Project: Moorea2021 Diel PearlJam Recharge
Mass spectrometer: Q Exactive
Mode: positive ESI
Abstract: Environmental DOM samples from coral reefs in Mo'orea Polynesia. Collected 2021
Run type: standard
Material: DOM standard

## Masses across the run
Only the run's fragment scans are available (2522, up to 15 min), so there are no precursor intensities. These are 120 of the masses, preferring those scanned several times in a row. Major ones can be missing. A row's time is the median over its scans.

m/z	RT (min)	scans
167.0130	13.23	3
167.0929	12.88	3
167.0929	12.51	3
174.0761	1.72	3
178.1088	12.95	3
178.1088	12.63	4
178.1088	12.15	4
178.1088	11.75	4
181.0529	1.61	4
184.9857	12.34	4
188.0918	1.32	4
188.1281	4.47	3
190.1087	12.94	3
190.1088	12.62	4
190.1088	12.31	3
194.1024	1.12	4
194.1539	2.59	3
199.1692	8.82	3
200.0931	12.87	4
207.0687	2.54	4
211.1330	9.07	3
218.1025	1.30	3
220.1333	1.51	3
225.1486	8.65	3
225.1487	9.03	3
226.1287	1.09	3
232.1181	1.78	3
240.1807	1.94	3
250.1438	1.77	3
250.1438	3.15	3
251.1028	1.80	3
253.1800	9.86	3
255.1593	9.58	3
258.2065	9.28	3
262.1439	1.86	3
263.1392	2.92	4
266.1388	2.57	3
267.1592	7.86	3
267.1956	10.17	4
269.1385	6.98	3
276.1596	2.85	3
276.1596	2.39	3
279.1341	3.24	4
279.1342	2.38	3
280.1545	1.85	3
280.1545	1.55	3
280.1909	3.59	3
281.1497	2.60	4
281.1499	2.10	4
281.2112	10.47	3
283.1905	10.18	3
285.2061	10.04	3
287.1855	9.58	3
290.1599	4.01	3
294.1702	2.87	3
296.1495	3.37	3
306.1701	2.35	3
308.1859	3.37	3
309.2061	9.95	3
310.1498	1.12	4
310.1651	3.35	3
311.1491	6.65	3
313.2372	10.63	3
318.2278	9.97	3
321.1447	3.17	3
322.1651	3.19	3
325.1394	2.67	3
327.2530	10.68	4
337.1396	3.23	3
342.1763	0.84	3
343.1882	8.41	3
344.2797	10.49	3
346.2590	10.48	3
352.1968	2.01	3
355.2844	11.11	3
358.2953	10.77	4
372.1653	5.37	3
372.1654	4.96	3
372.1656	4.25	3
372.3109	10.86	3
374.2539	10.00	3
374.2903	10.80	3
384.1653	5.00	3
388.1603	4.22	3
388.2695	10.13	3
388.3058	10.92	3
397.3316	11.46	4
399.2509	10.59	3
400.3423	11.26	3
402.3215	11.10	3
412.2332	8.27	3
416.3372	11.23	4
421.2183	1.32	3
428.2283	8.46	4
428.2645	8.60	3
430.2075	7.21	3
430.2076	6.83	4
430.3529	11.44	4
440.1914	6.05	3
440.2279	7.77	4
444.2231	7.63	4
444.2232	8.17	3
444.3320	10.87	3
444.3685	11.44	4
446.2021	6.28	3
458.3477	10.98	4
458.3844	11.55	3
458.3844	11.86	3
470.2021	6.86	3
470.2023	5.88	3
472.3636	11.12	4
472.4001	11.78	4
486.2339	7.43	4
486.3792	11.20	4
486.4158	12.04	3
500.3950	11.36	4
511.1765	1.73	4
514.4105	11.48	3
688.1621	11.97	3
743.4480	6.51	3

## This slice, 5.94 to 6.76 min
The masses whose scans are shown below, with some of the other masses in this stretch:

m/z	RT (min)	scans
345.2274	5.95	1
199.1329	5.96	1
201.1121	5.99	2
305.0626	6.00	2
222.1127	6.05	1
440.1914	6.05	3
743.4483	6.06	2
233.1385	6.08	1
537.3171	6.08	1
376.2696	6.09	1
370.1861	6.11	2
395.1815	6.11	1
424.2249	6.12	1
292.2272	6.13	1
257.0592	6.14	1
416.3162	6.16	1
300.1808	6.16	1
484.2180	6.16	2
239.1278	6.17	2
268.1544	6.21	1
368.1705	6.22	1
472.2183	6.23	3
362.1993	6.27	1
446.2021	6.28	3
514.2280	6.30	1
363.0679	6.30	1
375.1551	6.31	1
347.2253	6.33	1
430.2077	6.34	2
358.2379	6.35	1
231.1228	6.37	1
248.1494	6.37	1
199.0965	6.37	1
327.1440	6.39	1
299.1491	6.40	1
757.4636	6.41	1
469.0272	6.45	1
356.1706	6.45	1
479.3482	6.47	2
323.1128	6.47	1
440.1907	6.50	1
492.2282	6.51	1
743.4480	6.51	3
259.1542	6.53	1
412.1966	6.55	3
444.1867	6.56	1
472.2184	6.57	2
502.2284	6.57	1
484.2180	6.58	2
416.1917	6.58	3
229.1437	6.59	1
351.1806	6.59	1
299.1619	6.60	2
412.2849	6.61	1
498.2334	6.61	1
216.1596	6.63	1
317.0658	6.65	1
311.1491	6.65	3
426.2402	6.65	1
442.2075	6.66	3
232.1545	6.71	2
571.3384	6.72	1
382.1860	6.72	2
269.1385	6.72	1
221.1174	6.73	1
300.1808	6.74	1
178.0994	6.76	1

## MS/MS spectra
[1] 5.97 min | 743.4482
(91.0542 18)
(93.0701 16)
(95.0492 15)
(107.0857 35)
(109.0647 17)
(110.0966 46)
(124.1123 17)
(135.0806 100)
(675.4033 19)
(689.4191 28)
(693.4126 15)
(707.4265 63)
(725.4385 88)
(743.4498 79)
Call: Ion formula probably C41H63N2O10+.
Fragment ions:
- 91.0542 C7H7+
- 93.0701 C7H9+
- 95.0492 C6H7O+
- 107.0857 C8H11+
- 109.0647 C7H9O+
- 110.0966 C7H12N+
- 124.1123 C8H14N+
- 135.0806 C9H11O+
- 693.4126 C40H57N2O8+
- 707.4265 C41H59N2O8+
- 725.4385 C41H61N2O9+
- 743.4498 C41H63N2O10+ (precursor)

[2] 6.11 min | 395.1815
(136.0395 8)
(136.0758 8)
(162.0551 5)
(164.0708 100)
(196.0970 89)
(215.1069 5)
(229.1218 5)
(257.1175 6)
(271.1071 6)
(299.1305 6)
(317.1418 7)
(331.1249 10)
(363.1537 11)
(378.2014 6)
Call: Small ions: 136.0758 C8H10NO+. Ranked ion formulas (unconfirmed): C19H27N2O7+, score 0.19.

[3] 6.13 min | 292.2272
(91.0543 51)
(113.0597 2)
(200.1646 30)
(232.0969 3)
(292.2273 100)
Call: Likely formula C18H30NO2 ([M]+, ion C18H30NO2+). Class: Benzene and substituted derivatives.
Structure candidates for C18H30NO2 [M]+, most likely first:
- C[N+](C)(CCCCCCCCC(=O)O)Cc1ccccc1 (in silico): 13%
- not listed: 87%
Fragment ions:
- 91.0543 C7H7+
- 200.1646 C11H22NO2+
- 292.2273 C18H30NO2+ (precursor)

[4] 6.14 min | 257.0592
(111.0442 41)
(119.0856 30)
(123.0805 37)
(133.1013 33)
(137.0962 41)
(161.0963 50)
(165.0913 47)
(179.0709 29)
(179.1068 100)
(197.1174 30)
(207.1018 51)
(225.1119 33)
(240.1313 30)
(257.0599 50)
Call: Small ions: 165.0913 C10H13O2+, 137.0962 C9H13O+, 133.1013 C10H13+, 123.0805 C8H11O+, 119.0856 C9H11+, 111.0442 C6H7O2+.

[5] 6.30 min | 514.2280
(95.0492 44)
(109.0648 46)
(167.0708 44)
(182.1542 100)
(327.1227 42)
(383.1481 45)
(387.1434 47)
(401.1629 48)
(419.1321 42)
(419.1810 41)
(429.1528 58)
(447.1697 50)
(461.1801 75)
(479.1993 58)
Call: Ion formula probably C24H36NO11+. A better scan would help confirm this.
Fragment ions:
- 95.0492 C6H7O+
- 109.0648 C7H9O+
- 167.0708 C9H11O3+
- 182.1542 C11H20NO+
- 387.1434 C21H23O7+
- 461.1801 C24H29O9+

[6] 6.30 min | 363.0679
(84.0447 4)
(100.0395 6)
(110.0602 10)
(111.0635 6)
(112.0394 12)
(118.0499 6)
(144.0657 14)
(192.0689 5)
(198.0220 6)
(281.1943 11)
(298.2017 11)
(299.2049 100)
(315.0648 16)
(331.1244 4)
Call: Mass differences fit CH4S to 315.0648. Small ions: 144.0657 C6H10NO3+, 118.0499 C4H8NO3+, 112.0394 C5H6NO2+, 110.0602 C6H8NO+, 100.0395 C4H6NO2+.

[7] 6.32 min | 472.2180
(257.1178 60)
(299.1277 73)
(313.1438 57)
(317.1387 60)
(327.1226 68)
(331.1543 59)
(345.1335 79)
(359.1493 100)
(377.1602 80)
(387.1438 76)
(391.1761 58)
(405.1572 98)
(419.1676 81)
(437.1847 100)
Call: Likely formula C22H30O10 ([M+NH4]+, ion C22H34NO10+).
Fragment ions:
- 257.1178 C16H17O3+
- 313.1438 C19H21O4+
- 327.1226 C19H19O5+
- 331.1543 C19H23O5+
- 345.1335 C19H21O6+
- 359.1493 C20H23O6+
- 377.1602 C20H25O7+
- 387.1438 C21H23O7+
- 391.1761 C21H27O7+

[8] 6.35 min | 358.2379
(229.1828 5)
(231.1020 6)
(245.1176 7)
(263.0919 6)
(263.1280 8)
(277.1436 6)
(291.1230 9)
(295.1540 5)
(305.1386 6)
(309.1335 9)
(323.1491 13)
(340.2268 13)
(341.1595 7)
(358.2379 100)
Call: Ion formula probably C22H32NO3+.

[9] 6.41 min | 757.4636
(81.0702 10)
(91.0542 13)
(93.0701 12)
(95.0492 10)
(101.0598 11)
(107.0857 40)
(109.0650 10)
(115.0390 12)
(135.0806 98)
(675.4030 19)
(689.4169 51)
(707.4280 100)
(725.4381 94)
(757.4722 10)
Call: Ion formula probably C42H65N2O10+. This ion alone may not settle the call.
Fragment ions:
- 81.0702 C6H9+
- 91.0542 C7H7+
- 93.0701 C7H9+
- 95.0492 C6H7O+
- 101.0598 C5H9O2+
- 107.0857 C8H11+
- 109.0650 C7H9O+
- 115.0390 C5H7O3+
- 135.0806 C9H11O+
- 675.4030 C40H55N2O7+
- 689.4169 C41H57N2O7+
- 707.4280 C41H59N2O8+
- 725.4381 C41H61N2O9+
- 757.4722 C42H65N2O10+ (precursor)

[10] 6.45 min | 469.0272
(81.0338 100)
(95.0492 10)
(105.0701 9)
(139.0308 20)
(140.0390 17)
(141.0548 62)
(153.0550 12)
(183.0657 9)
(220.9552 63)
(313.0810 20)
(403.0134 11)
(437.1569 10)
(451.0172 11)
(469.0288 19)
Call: Mass differences fit H2O to 451.0172. Small ions: 153.0550 C8H9O3+, 141.0548 C7H9O3+, 105.0701 C8H9+, 95.0492 C6H7O+, 81.0338 C5H5O+. Ranked ion formulas (unconfirmed): C19H19O8P2S+, score 0.10.

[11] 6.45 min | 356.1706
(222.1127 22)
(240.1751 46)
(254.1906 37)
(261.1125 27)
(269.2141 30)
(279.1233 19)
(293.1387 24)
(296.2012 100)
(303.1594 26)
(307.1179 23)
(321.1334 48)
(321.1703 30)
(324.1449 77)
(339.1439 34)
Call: Composition C17H26NO7+; not identified further.
Fragment ions:
- 222.1127 C12H16NO3+
- 261.1125 C15H17O4+
- 279.1233 C15H19O5+
- 293.1387 C16H21O5+
- 307.1179 C16H19O6+
- 321.1334 C17H21O6+
- 324.1449 C16H22NO6+
- 339.1439 C17H23O7+

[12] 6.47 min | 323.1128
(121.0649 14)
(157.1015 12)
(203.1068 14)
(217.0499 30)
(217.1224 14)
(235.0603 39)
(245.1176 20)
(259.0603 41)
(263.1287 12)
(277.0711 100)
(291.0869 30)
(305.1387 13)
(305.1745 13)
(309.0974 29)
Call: Likely formula C16H18O7 ([M+H]+, ion C16H19O7+).
Fragment ions:
- 121.0649 C8H9O+
- 157.1015 C12H13+
- 203.1068 C13H15O2+
- 217.0499 C12H9O4+
- 217.1224 C14H17O2+
- 235.0603 C12H11O5+
- 245.1176 C15H17O3+
- 259.0603 C14H11O5+
- 277.0711 C14H13O6+
- 291.0869 C15H15O6+
- 309.0974 C15H17O7+

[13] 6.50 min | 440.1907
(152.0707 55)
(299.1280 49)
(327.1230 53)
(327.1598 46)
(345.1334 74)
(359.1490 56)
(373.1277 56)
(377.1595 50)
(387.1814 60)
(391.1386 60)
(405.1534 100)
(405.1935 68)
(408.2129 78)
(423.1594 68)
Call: Composition C21H30NO9+; not identified further.
Fragment ions:
- 152.0707 C8H10NO2+
- 299.1280 C18H19O4+
- 327.1230 C19H19O5+
- 327.1598 C20H23O4+
- 345.1334 C19H21O6+
- 359.1490 C20H23O6+
- 373.1277 C20H21O7+
- 377.1595 C20H25O7+
- 391.1386 C20H23O8+

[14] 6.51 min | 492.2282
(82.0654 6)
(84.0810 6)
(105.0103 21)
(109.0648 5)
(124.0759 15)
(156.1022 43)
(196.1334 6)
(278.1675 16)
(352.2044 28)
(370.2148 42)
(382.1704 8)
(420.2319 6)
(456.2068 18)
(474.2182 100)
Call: Mass differences fit H2O to 474.2182, 2 H2O to 456.2068. Small ions: 156.1022 C8H14NO2+, 124.0759 C7H10NO+, 84.0810 C5H10N+, 82.0654 C5H8N+. Ranked ion formulas (unconfirmed): C28H36ClNNaO3+, score 0.10.

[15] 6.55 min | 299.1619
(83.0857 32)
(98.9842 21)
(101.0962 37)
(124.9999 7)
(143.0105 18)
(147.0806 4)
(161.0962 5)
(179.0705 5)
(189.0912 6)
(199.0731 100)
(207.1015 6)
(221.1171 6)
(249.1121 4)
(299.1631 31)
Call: Likely Bis(2-butoxyethyl) hydrogen phosphate, CCCCOCCOP(=O)(O)OCCOCCCC or a close isomer (C12H27O6P, [M+H]+). Class: Organic phosphoric acids and derivatives.
Structure candidates for C12H27O6P [M+H]+, most likely first:
- Bis(2-butoxyethyl) hydrogen phosphate, CCCCOCCOP(=O)(O)OCCOCCCC: 28%
- not listed: 72%
Fragment ions:
- 83.0857 C6H11+
- 98.9842 H4O4P+
- 101.0962 C6H13O+
- 124.9999 C2H6O4P+
- 143.0105 C2H8O5P+
- 147.0806 C10H11O+
- 161.0962 C11H13O+
- 199.0731 C6H16O5P+
- 299.1631 C12H28O6P+ (precursor)

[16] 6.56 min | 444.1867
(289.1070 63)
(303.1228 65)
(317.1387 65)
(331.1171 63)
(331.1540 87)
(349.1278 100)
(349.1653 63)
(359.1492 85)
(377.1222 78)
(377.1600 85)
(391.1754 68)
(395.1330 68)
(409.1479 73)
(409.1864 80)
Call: Likely formula C20H26O10 ([M+NH4]+, ion C20H30NO10+).
Fragment ions:
- 303.1228 C17H19O5+
- 317.1387 C18H21O5+
- 331.1171 C18H19O6+
- 331.1540 C19H23O5+
- 349.1278 C18H21O7+
- 349.1653 C19H25O6+
- 395.1330 C19H23O9+

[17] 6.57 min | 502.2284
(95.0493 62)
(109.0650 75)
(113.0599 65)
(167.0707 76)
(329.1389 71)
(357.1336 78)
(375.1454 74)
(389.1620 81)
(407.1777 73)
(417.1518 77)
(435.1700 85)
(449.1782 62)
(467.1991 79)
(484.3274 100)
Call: Ion formula probably C23H36NO11+.

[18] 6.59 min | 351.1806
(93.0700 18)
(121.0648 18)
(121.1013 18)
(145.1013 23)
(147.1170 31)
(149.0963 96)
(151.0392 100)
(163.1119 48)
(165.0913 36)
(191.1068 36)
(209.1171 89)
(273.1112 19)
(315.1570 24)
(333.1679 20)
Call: Composition C19H27O6+; not identified further.
Fragment ions:
- 93.0700 C7H9+
- 121.0648 C8H9O+
- 121.1013 C9H13+
- 145.1013 C11H13+
- 147.1170 C11H15+
- 149.0963 C10H13O+
- 151.0392 C8H7O3+
- 163.1119 C11H15O+
- 165.0913 C10H13O2+
- 191.1068 C12H15O2+
- 209.1171 C12H17O3+

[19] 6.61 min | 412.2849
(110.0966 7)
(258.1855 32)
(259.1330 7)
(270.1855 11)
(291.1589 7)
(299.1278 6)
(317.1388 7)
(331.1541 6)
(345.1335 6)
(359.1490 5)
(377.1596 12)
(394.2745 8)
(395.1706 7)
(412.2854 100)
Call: Composition C26H38NO3+; not identified further.
Fragment ions:
- 110.0966 C7H12N+
- 258.1855 C17H24NO+
- 259.1330 C16H19O3+
- 270.1855 C18H24NO+
- 394.2745 C26H36NO2+
- 412.2854 C26H38NO3+ (precursor)

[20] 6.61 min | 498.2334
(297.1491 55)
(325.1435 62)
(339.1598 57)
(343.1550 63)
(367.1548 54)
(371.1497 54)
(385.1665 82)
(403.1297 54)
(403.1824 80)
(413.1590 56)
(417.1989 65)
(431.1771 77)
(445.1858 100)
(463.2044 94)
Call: Composition C24H36NO10+; not identified further.

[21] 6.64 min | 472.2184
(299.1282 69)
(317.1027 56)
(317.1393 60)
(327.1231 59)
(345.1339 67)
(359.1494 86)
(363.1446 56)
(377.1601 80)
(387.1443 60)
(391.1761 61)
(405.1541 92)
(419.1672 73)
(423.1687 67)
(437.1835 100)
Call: Likely formula C22H30O10 ([M+NH4]+, ion C22H34NO10+).
Fragment ions:
- 327.1231 C19H19O5+
- 345.1339 C19H21O6+
- 359.1494 C20H23O6+
- 363.1446 C19H23O7+
- 377.1601 C20H25O7+
- 387.1443 C21H23O7+
- 391.1761 C21H27O7+
- 405.1541 C21H25O8+

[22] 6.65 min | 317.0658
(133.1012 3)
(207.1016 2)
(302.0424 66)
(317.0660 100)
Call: Composition C16H13O7+; not identified further.
Fragment ions:
- 302.0424 C15H10O7+•
- 317.0660 C16H13O7+ (precursor)

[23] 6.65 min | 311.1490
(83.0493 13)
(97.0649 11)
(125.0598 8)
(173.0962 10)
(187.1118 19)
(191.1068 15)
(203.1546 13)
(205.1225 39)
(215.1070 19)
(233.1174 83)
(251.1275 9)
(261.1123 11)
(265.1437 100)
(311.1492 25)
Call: Likely formula C16H22O6 ([M+H]+, ion C16H23O6+).
Fragment ions:
- 83.0493 C5H7O+
- 97.0649 C6H9O+
- 125.0598 C7H9O2+
- 173.0962 C12H13O+
- 187.1118 C13H15O+
- 191.1068 C12H15O2+
- 205.1225 C13H17O2+
- 215.1070 C14H15O2+
- 233.1174 C14H17O3+
- 251.1275 C14H19O4+
- 261.1123 C15H17O4+
- 265.1437 C15H21O4+
- 311.1492 C16H23O6+ (precursor)

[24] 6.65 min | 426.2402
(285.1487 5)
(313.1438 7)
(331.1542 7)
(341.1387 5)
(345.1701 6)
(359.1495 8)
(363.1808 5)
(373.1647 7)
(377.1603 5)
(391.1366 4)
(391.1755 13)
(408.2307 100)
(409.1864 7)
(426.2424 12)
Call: Mass differences fit H2O to 408.2307. Ranked ion formulas (unconfirmed): C22H37NO5P+, score 0.84. Top candidate: [M+H]+ of C22H36NO5P.

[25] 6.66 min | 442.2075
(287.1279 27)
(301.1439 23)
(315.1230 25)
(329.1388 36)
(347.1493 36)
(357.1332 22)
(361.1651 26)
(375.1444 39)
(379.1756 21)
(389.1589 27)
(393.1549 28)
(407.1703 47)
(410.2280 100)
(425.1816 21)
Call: Likely formula C21H28O9 ([M+NH4]+, ion C21H32NO9+).
Fragment ions:
- 301.1439 C18H21O4+
- 315.1230 C18H19O5+
- 329.1388 C19H21O5+
- 347.1493 C19H23O6+
- 357.1332 C20H21O6+
- 361.1651 C20H25O6+
- 375.1444 C20H23O7+
- 379.1756 C20H27O7+
- 389.1589 C21H25O7+
- 393.1549 C20H25O8+
- 407.1703 C21H27O8+
- 425.1816 C21H29O9+

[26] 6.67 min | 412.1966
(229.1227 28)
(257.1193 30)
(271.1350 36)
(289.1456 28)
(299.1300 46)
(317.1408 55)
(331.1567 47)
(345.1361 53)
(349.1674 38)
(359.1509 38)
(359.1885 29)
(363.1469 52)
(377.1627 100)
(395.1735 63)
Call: Composition C20H30NO8+; not identified further. This ion alone may not settle the call.

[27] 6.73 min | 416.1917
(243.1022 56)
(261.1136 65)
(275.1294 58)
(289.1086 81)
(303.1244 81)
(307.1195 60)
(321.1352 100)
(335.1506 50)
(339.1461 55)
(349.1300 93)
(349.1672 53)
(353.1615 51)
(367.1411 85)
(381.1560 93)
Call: Likely formula C19H26O9 ([M+NH4]+, ion C19H30NO9+).

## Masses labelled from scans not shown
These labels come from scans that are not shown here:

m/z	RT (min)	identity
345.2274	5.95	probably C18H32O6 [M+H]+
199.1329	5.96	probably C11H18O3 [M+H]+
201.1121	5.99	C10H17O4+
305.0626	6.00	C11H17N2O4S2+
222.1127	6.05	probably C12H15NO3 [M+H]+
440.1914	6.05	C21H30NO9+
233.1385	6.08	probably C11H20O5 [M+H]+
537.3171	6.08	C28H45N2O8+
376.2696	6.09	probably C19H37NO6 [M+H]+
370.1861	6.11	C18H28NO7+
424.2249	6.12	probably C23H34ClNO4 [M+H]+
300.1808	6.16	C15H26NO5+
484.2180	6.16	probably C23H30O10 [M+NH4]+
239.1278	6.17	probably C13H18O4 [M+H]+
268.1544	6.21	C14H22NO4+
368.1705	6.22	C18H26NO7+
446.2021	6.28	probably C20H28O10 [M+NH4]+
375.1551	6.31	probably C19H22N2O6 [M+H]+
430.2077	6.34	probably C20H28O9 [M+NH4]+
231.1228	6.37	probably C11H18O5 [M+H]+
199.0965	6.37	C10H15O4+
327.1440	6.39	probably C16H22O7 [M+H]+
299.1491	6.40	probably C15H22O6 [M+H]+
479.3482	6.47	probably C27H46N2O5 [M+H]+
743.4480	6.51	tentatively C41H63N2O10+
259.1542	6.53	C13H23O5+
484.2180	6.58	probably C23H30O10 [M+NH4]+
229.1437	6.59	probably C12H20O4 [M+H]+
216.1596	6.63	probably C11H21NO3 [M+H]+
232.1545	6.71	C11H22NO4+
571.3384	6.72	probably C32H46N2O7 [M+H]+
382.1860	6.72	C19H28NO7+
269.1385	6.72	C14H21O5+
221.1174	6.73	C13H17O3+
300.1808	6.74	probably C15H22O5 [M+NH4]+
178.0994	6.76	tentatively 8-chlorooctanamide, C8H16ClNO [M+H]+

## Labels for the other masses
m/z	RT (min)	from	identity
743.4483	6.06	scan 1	tentatively C41H63N2O10+
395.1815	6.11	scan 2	unlabelled
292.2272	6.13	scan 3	probably C18H30NO2 [M]+
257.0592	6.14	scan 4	unlabelled
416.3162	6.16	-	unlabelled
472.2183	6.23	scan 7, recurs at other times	probably C22H30O10 [M+NH4]+ (perhaps background, or a peak's tail)
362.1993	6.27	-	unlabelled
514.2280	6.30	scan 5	tentatively C24H36NO11+
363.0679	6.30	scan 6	unlabelled
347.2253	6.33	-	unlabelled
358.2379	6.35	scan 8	tentatively C22H32NO3+
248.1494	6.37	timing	probably [M+NH4]+ of the molecule that gives 231.1228 (C11H18O5)
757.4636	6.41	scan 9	tentatively C42H65N2O10+
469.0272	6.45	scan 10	unlabelled
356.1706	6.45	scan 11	C17H26NO7+
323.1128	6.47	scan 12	probably C16H18O7 [M+H]+
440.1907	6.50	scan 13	C21H30NO9+
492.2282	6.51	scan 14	unlabelled
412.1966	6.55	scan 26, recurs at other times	probably C20H30NO8+ (perhaps background, or a peak's tail)
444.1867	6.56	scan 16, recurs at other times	probably C20H26O10 [M+NH4]+ (perhaps background, or a peak's tail)
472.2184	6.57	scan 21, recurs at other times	probably C22H30O10 [M+NH4]+ (perhaps background, or a peak's tail)
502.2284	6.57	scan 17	tentatively C23H36NO11+
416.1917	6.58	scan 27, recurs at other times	probably C19H26O9 [M+NH4]+ (perhaps background, or a peak's tail)
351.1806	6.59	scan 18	C19H27O6+
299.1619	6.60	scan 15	likely Bis(2-butoxyethyl) hydrogen phosphate or an isomer, C12H27O6P [M+H]+, usually a lab contaminant
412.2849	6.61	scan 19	C26H38NO3+
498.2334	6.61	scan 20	probably C24H36NO10+
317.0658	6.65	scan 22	C16H13O7+
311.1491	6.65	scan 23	probably C16H22O6 [M+H]+
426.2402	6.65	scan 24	unlabelled
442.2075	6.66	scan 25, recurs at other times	probably C21H28O9 [M+NH4]+ (perhaps background, or a peak's tail)

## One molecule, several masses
- At 6.37 min, 2 masses probably come from one molecule, C11H18O5: 231.1228 [M+H]+ and 248.1494 [M+NH4]+.